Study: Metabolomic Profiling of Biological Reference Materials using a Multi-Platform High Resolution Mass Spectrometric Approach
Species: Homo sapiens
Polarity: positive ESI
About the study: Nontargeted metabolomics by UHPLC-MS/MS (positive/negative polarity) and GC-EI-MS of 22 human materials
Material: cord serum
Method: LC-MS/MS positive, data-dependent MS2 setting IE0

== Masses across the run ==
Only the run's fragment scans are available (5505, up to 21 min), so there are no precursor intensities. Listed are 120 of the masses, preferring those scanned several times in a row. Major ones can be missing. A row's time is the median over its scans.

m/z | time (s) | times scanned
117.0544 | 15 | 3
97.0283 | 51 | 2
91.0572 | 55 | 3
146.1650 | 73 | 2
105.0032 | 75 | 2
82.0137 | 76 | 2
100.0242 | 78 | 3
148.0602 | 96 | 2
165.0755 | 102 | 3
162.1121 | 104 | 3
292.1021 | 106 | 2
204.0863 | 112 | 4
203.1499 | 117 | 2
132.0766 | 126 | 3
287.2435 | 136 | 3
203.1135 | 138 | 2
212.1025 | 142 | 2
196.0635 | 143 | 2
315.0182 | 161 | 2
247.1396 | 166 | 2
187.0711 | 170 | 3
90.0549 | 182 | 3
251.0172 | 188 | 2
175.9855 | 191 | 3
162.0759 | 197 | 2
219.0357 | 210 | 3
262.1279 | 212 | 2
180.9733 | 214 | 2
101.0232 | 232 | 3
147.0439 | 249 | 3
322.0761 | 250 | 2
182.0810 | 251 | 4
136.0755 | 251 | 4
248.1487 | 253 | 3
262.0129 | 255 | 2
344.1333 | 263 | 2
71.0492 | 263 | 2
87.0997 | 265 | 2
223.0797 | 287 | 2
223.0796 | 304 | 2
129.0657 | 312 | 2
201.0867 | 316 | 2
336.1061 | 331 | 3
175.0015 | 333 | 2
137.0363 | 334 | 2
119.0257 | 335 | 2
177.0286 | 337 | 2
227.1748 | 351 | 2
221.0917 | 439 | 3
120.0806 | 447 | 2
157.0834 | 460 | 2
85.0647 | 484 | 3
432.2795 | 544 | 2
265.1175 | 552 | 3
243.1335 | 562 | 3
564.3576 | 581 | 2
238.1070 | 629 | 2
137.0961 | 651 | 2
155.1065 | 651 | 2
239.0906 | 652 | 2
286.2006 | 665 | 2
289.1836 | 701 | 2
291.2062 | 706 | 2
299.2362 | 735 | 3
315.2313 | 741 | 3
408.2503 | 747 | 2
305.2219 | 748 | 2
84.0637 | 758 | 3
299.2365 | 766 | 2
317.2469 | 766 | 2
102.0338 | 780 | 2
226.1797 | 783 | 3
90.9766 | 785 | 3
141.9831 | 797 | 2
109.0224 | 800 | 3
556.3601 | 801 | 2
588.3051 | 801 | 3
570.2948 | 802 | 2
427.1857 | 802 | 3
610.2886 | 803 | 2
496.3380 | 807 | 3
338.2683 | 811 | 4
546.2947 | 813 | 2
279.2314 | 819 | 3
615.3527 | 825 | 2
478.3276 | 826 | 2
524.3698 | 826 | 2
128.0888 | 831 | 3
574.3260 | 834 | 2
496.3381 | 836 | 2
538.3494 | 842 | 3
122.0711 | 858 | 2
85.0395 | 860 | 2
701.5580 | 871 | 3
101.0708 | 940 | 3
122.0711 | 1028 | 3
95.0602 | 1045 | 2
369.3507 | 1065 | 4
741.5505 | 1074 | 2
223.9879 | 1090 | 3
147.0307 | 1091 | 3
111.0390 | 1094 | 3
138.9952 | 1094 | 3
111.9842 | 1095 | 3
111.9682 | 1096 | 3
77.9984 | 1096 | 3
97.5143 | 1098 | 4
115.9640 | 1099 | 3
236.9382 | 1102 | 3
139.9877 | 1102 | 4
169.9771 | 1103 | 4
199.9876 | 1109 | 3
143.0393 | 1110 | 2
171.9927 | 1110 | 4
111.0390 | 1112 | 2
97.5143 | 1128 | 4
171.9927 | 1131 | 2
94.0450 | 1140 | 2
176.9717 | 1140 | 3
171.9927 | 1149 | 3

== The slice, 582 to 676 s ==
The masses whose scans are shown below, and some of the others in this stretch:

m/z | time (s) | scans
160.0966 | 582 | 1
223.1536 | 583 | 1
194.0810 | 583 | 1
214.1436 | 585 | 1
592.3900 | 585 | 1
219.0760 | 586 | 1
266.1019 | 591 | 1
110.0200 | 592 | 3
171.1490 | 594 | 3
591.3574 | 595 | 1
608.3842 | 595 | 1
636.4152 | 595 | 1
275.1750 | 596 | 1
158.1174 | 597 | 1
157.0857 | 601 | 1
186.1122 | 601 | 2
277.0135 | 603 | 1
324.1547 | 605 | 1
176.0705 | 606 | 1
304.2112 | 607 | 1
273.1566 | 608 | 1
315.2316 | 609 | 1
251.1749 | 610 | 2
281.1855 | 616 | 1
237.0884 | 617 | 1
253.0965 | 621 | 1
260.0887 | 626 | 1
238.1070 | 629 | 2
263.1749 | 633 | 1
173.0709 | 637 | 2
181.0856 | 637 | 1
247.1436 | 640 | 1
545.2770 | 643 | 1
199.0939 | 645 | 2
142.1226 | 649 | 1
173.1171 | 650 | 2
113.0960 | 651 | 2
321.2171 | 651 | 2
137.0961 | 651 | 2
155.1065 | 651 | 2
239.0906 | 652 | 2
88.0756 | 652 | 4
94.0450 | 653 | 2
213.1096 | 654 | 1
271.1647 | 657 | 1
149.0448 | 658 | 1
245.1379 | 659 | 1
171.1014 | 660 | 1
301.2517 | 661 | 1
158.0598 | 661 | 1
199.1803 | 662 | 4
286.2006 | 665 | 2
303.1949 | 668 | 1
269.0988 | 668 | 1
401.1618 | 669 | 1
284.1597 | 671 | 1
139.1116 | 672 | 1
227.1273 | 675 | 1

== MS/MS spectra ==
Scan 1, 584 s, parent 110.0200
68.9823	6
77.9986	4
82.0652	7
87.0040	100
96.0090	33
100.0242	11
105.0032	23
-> Likely inorganic or metal-containing ion.

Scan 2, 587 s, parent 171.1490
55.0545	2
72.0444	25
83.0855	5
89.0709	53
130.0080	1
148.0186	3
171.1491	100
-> C9H19N2O+; most likely C9H18N2O as [M+H]+. No structure assigned.
Ranked candidates for C9H18N2O [M+H]+:
0.28 3-Cyclohexyl-1,1-dimethylurea, CN(C)C(=O)NC1CCCCC1
0.72 not listed
Assigned peaks:
72.0444: C3H6NO+ loss of C6H13N
83.0855: C6H11+ loss of C3H8N2O
89.0709: C3H9N2O+ loss of C6H10
171.1491: C9H19N2O+ precursor

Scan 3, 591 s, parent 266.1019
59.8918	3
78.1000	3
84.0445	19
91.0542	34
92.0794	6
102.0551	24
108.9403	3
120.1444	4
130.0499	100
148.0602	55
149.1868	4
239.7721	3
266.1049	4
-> Neutral formula C13H15NO5 ([M+H]+); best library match N-Phenylacetylglutamic acid, SMILES O=C(O)CCC(NC(=O)Cc1ccccc1)C(=O)O. (Carboxylic acids and derivatives).
Assigned peaks:
84.0445: C4H6NO+ loss of C9H10O4
91.0542: C7H7+ benzyl/tropylium
102.0551: C4H8NO2+ loss of C9H8O3
130.0499: C5H8NO3+ loss of C8H8O2
148.0602: C5H10NO4+ (piece *NC(CCC(=O)O)C(=O)O)
266.1049: C13H16NO5+ precursor

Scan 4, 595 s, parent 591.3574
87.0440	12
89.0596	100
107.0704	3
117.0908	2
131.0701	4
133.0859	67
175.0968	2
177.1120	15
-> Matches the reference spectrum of HO-PEG13-OH. Formula C26H54O14, ion [M+H]+, structure OCCOCCOCCOCCOCCOCCOCCOCCOCCOCCOCCOCCOCCO.
Assigned peaks:
87.0440: C4H7O2+
89.0596: C4H9O2+ (piece *CCOCCO)
117.0908: C6H13O2+
131.0701: C6H11O3+
133.0859: C6H13O3+ (piece *CCOCCOCCO)
175.0968: C8H15O4+
177.1120: C8H17O4+ (piece *CCOCCOCCOCCO)

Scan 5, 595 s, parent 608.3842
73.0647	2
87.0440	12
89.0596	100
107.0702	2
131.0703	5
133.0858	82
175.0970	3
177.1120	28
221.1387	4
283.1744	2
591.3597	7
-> Appears at about the same time as scan 4, and the two masses fit one molecule, C26H54O14, as [M+H]+ there and [M+NH4]+ here. [M+NH4]+ of C26H54O14. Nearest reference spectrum HO-PEG13-OH, OCCOCCOCCOCCOCCOCCOCCOCCOCCOCCOCCOCCOCCO; the fit is partial, so an isomer is as likely.
Assigned peaks:
73.0647: C4H9O+
87.0440: C4H7O2+
89.0596: C4H9O2+
133.0858: C6H13O3+
177.1120: C8H17O4+
221.1387: C10H21O5+

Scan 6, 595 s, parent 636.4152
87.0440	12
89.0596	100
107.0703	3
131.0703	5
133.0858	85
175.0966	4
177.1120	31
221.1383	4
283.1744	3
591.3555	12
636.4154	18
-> C28H62NO14+; most likely C28H58O14 as [M+NH4]+. No structure assigned. Class: Organooxygen compounds.
Ranked candidates for C28H58O14 [M+NH4]+:
0.19 CCOCCOCCOCCOCCOCCOCCOCCOCCOCCOCCOCCOCCOCCO
0.13 OCCOCCOCCOCCOCCOCCOCCCCOCCOCCOCCOCCOCCOCCO (in silico)
0.68 not listed
Assigned peaks:
87.0440: C4H7O2+
89.0596: C4H9O2+
131.0703: C6H11O3+
133.0858: C6H13O3+
177.1120: C8H17O4+
636.4154: C28H62NO14+ precursor

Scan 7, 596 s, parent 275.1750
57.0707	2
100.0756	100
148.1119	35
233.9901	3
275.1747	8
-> C16H23N2O2+; most likely C16H22N2O2 as [M+H]+. No structure assigned.
Assigned peaks:
100.0756: C5H10NO+ loss of C11H13NO
148.1119: C10H14N+ loss of C6H9NO2
275.1747: C16H23N2O2+ precursor

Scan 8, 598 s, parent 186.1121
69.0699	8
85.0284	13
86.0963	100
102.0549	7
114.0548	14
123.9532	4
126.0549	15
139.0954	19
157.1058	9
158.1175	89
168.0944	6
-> The ion is C9H16NO3+.
Assigned peaks:
69.0699: C5H9+ loss of C4H7NO3
85.0284: C4H5O2+ loss of C5H11NO
86.0963: C5H12N+ loss of C4H4O3
102.0549: C4H8NO2+ loss of C5H8O
114.0548: C5H8NO2+ loss of C4H8O
126.0549: C6H8NO2+ loss of C3H8O
158.1175: C8H16NO2+ loss of CO

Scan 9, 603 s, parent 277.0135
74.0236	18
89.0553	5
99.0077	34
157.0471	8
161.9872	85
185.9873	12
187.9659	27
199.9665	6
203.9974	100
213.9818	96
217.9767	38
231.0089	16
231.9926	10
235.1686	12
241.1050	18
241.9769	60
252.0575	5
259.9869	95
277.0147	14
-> C10H11Cl2N2O3+; most likely C10H10Cl2N2O3 as [M+H]+. No structure assigned. Class: Organooxygen compounds.
Ranked candidates for C10H10Cl2N2O3 [M+H]+:
0.06 Nc1cc(Cl)c(Cl)cc1C(=O)CC(N)C(=O)O (in silico)
0.06 Nc1c(Cl)cc(Cl)cc1C(=O)CC(N)C(=O)O (in silico)
0.88 not listed
Assigned peaks:
74.0236: C2H4NO2+
99.0077: C4H3O3+ loss of C6H8Cl2N2
161.9872: C6H6Cl2N+ loss of C4H5NO3
185.9873: C8H6Cl2N+ loss of C2H5NO3
187.9659: C7H4Cl2NO+ loss of C3H7NO2
199.9665: C8H4Cl2NO+ loss of C2H7NO2
203.9974: C8H8Cl2NO+ loss of C2H3NO2
213.9818: C9H6Cl2NO+ loss of CH5NO2
217.9767: C8H6Cl2NO2+ loss of C2H5NO
231.0089: C9H9Cl2N2O+ loss of CH2O2
231.9926: C9H8Cl2NO2+ loss of CH3NO
241.9769: C10H6Cl2NO2+ loss of H2O + NH3
259.9869: C10H8Cl2NO3+ loss of NH3
277.0147: C10H11Cl2N2O3+ precursor

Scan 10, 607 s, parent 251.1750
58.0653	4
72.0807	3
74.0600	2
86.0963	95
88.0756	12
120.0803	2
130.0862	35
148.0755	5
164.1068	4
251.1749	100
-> Putatively Lidocaine-N-Oxide (C14H22N2O2, [M+H]+): CC[N+]([O-])(CC)CC(=O)Nc1c(C)cccc1C. (Organic acids and derivatives > Carboxylic acids and derivatives).
Assigned peaks:
58.0653: C3H8N+ loss of C11H15NO2
72.0807: C4H10N+ loss of C10H13NO2
74.0600: C3H8NO+ loss of C11H15NO
86.0963: C5H12N+ loss of C9H11NO2
88.0756: C4H10NO+ (piece *[N+]([O-])(CC)CC)
120.0803: C8H10N+ (piece *Nc1c(C)cccc1C)
130.0862: C6H12NO2+ (piece *C(=O)C[N+]([O-])(CC)CC)
148.0755: C9H10NO+ (piece *C(=O)Nc1c(C)cccc1C)
164.1068: C10H14NO+ (piece *CC(=O)Nc1c(C)cccc1C)
251.1749: C14H23N2O2+ precursor

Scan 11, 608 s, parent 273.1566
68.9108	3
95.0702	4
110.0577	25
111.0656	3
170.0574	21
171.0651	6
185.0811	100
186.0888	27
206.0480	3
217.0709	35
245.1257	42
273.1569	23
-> Appears at about the same time as scan 10, and together they fit one molecule, C14H22N2O2, as [M+H]+ there and [M+Na]+ here. [M+Na]+ of C14H22N2O2, probably Lidocaine-N-Oxide, CC[N+]([O-])(CC)CC(=O)Nc1c(C)cccc1C. Class: Carboxylic acids and derivatives. This ion alone may not settle the call.
Assigned peaks:
110.0577: C4H9NNaO+ loss of C10H13NO
170.0574: C9H9NNaO+ loss of C5H13NO
185.0811: C10H12NNaO+•
186.0888: C10H13NNaO+ loss of C4H9NO
245.1257: C12H18N2NaO2+ loss of C2H4
273.1569: C14H22N2NaO2+ precursor

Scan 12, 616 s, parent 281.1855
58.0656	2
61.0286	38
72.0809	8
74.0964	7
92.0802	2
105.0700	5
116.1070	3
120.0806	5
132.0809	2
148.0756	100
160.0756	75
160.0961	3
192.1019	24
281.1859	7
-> Best ion formula, uncertain: C15H25N2O3+.
Assigned peaks:
61.0286: C2H5O2+
72.0809: C4H10N+
74.0964: C4H12N+
105.0700: C8H9+ loss of C7H16N2O3
120.0806: C8H10N+ loss of C7H15NO3
148.0756: C9H10NO+ loss of C6H15NO2
192.1019: C11H14NO2+ loss of C4H11NO
281.1859: C15H25N2O3+ precursor

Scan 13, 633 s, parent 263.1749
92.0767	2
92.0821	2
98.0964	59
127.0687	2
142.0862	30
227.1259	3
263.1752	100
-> Best ion formula, uncertain: C15H23N2O2+.
Assigned peaks:
98.0964: C6H12N+ loss of C9H11NO2
142.0862: C7H12NO2+ loss of C8H11N
263.1752: C15H23N2O2+ precursor

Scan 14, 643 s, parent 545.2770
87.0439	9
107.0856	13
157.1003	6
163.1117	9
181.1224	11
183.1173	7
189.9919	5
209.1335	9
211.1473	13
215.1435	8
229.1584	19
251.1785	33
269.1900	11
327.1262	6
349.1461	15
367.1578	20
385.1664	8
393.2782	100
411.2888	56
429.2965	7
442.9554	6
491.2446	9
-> By mass alone: 163.1117 C11H15O+, 107.0856 C8H11+, 87.0439 C4H7O2+. No formula scored well. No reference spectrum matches.

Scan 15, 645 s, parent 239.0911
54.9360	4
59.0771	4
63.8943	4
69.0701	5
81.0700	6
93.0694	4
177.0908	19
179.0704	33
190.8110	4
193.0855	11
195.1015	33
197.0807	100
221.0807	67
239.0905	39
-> C12H15O5+; most likely C12H14O5 as [M+H]+. No structure assigned.
Assigned peaks:
69.0701: C5H9+ loss of C7H6O5
81.0700: C6H9+ loss of C6H6O5
93.0694: C7H9+ loss of C5H6O5
177.0908: C11H13O2+ loss of CH2O3
179.0704: C10H11O3+ loss of C2H4O2
193.0855: C11H13O3+ loss of CH2O2
195.1015: C11H15O3+ loss of CO2
197.0807: C10H13O4+ loss of C2H2O
221.0807: C12H13O4+ loss of H2O
239.0905: C12H15O5+ precursor

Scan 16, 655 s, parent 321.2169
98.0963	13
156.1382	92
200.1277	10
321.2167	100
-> C18H29N2O3+; most likely C18H28N2O3 as [M+H]+. No structure assigned.
Assigned peaks:
98.0963: C6H12N+
156.1382: C9H18NO+ loss of C9H11NO2
200.1277: C10H18NO3+ loss of C8H11N
321.2167: C18H29N2O3+ precursor

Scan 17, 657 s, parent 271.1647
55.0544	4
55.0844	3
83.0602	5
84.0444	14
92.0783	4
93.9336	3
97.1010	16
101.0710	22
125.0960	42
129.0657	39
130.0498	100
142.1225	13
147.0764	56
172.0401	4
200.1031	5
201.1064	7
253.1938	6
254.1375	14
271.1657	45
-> C13H22N2O4, seen as [M+H]+: FA 8:1 amide of glutamine. Class: N-acyl amide.
Assigned peaks:
55.0544: C4H7+
83.0602: C4H7N2+ loss of C9H16O4
84.0444: C4H6NO+ loss of C9H17NO3
97.1010: C7H13+ loss of C6H10N2O4
101.0710: C4H9N2O+ loss of C9H14O3
125.0960: C8H13O+ loss of C5H10N2O3
129.0657: C5H9N2O2+ loss of C8H14O2
130.0498: C5H8NO3+ loss of C8H15NO
142.1225: C8H16NO+ loss of C5H7NO3
147.0764: C5H11N2O3+ loss of C8H12O
271.1657: C13H23N2O4+ precursor

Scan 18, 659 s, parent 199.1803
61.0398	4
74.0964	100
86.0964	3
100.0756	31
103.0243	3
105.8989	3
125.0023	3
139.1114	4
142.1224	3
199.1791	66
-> C11H23N2O+; most likely C11H22N2O as [M+H]+. No structure assigned. Class: Organic carbonic acids and derivatives.
Ranked candidates for C11H22N2O [M+H]+:
0.10 3-cyclohexyl-1,1-diethylurea, CCN(CC)C(=O)NC1CCCCC1
0.90 not listed
Assigned peaks:
74.0964: C4H12N+ loss of C7H11NO
100.0756: C5H10NO+ loss of C6H13N
139.1114: C9H15O+ loss of C2H8N2
199.1791: C11H23N2O+ precursor

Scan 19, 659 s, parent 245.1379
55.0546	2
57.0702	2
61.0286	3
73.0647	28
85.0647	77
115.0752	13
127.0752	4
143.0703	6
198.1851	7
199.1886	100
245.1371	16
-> The ion is C12H21O5+.
Assigned peaks:
73.0647: C4H9O+ loss of C8H12O4
85.0647: C5H9O+ loss of C7H12O4
115.0752: C6H11O2+ loss of C6H10O3
143.0703: C7H11O3+ loss of C5H10O2
245.1371: C12H21O5+ precursor

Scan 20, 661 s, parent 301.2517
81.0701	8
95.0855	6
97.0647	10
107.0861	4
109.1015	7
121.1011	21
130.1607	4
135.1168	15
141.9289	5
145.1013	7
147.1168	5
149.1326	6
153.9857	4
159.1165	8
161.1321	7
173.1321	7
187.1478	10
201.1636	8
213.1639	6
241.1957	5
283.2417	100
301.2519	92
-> The ion is C21H33O+. Class: Steroids and steroid derivatives.
Assigned peaks:
81.0701: C6H9+
95.0855: C7H11+
97.0647: C6H9O+
107.0861: C8H11+ loss of C13H22O
109.1015: C8H13+ loss of C13H20O
121.1011: C9H13+ loss of C12H20O
135.1168: C10H15+ loss of C11H18O
145.1013: C11H13+ loss of C10H20O
147.1168: C11H15+ loss of C10H18O
149.1326: C11H17+ loss of C10H16O
159.1165: C12H15+ loss of C9H18O
161.1321: C12H17+ loss of C9H16O
173.1321: C13H17+ loss of C8H16O
187.1478: C14H19+ loss of C7H14O
201.1636: C15H21+ loss of C6H12O
213.1639: C16H21+ loss of C5H12O
241.1957: C18H25+ loss of C3H8O
283.2417: C21H31+ loss of H2O
301.2519: C21H33O+ precursor

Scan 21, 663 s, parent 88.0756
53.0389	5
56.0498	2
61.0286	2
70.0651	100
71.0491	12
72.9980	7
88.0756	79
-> C4H10NO+; most likely C4H9NO as [M+H]+. No structure assigned.
Ranked candidates for C4H9NO [M+H]+:
0.10 3-iminobutan-2-ol, CC(=N)C(C)O
0.08 4-iminobutan-2-ol, CC(O)CC=N
0.05 4-iminobutan-1-ol, N=CCCCO
0.77 not listed
Assigned peaks:
53.0389: C4H5+ loss of H2O + NH3
70.0651: C4H8N+ loss of H2O
71.0491: C4H7O+ loss of NH3
88.0756: C4H10NO+ precursor

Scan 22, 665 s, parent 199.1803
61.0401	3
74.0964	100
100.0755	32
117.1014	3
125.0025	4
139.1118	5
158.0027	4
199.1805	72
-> C11H23N2O+; most likely C11H22N2O as [M+H]+. No structure assigned.
Ranked candidates for C11H22N2O [M+H]+:
0.20 3-cyclohexyl-1,1-diethylurea, CCN(CC)C(=O)NC1CCCCC1
0.80 not listed
Assigned peaks:
74.0964: C4H12N+ loss of C7H11NO
100.0755: C5H10NO+ loss of C6H13N
139.1118: C9H15O+ loss of C2H8N2
199.1805: C11H23N2O+ precursor

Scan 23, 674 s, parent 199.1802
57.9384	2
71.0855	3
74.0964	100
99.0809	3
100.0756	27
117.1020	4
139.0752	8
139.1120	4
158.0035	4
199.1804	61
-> C11H23N2O+; most likely C11H22N2O as [M+H]+. No structure assigned. Class: Organic carbonic acids and derivatives.
Ranked candidates for C11H22N2O [M+H]+:
0.40 3-cyclohexyl-1,1-diethylurea, CCN(CC)C(=O)NC1CCCCC1
0.06 3-(cyclopentylmethyl)-1,1-diethylurea, CCN(CC)C(=O)NCC1CCCC1
0.54 not listed
Assigned peaks:
74.0964: C4H12N+ loss of C7H11NO
100.0756: C5H10NO+ loss of C6H13N
139.1120: C9H15O+ loss of C2H8N2
199.1804: C11H23N2O+ precursor

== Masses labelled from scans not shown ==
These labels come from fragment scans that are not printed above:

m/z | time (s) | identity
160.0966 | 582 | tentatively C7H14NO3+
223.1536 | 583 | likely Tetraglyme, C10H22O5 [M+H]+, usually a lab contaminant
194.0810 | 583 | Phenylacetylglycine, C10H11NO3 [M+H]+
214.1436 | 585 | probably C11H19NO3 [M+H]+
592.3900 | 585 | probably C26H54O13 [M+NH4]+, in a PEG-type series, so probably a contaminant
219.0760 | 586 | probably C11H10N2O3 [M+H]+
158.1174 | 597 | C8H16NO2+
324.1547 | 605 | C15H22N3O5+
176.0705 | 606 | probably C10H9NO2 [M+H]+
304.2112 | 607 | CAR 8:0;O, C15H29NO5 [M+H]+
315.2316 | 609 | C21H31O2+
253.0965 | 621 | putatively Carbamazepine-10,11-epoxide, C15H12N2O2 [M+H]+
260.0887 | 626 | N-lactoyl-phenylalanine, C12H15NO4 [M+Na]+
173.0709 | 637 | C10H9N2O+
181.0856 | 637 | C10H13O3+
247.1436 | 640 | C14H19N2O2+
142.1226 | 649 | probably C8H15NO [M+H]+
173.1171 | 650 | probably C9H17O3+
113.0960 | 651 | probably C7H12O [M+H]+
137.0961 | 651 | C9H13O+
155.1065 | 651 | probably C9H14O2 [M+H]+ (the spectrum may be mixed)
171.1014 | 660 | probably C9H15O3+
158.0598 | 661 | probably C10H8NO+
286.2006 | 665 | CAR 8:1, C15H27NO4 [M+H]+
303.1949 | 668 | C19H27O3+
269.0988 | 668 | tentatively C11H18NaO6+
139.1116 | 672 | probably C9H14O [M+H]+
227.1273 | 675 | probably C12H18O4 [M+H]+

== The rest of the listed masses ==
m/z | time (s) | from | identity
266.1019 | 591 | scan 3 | putatively N-Phenylacetylglutamic acid, C13H15NO5 [M+H]+
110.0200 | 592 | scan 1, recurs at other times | probably an inorganic or metal-containing ion (perhaps background, or a peak's tail)
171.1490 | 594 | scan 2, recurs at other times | probably C9H18N2O [M+H]+ (perhaps background, or a peak's tail)
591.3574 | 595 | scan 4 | putatively HO-PEG13-OH, C26H54O14 [M+H]+, usually a lab contaminant
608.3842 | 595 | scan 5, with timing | probably [M+NH4]+ of the molecule that gives 591.3574 (putatively HO-PEG13-OH), usually a lab contaminant
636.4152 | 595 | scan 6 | probably C28H58O14 [M+NH4]+, in a PEG-type series, so probably a contaminant
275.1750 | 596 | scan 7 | probably C16H22N2O2 [M+H]+
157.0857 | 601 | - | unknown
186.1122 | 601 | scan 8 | C9H16NO3+
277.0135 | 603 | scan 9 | probably C10H10Cl2N2O3 [M+H]+
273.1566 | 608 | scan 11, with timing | probably [M+Na]+ of the molecule that gives 251.1749 (putatively Lidocaine-N-Oxide)
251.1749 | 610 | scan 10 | putatively Lidocaine-N-Oxide, C14H22N2O2 [M+H]+
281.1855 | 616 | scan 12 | tentatively C15H25N2O3+
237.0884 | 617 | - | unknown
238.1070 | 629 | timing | probably [M+H]+ of the molecule that gives 260.0887 (N-lactoyl-phenylalanine)
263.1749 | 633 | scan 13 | tentatively C15H23N2O2+
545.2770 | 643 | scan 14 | unknown
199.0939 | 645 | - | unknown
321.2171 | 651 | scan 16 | probably C18H28N2O3 [M+H]+
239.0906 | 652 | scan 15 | probably C12H14O5 [M+H]+
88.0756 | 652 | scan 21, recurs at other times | probably C4H9NO [M+H]+ (perhaps background, or a peak's tail)
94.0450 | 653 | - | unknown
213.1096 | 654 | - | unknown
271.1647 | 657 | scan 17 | putatively FA 8:1 amide of glutamine, C13H22N2O4 [M+H]+
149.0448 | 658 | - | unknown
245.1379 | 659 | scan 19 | C12H21O5+
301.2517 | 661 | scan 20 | C21H33O+
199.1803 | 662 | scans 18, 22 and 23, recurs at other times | probably C11H22N2O [M+H]+ (perhaps background, or a peak's tail)
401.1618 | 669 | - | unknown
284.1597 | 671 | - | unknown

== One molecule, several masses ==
- At 595 s, 2 masses probably come from one molecule, putatively HO-PEG13-OH (C26H54O14), usually a lab contaminant: 591.3574 [M+H]+ and 608.3842 [M+NH4]+.
- At 610 s, 2 masses probably come from one molecule, putatively Lidocaine-N-Oxide (C14H22N2O2): 251.1749 [M+H]+ and 273.1566 [M+Na]+.
- At 626 s, 2 masses probably come from one molecule, N-lactoyl-phenylalanine (C12H15NO4): 260.0887 [M+Na]+ and 238.1070 [M+H]+.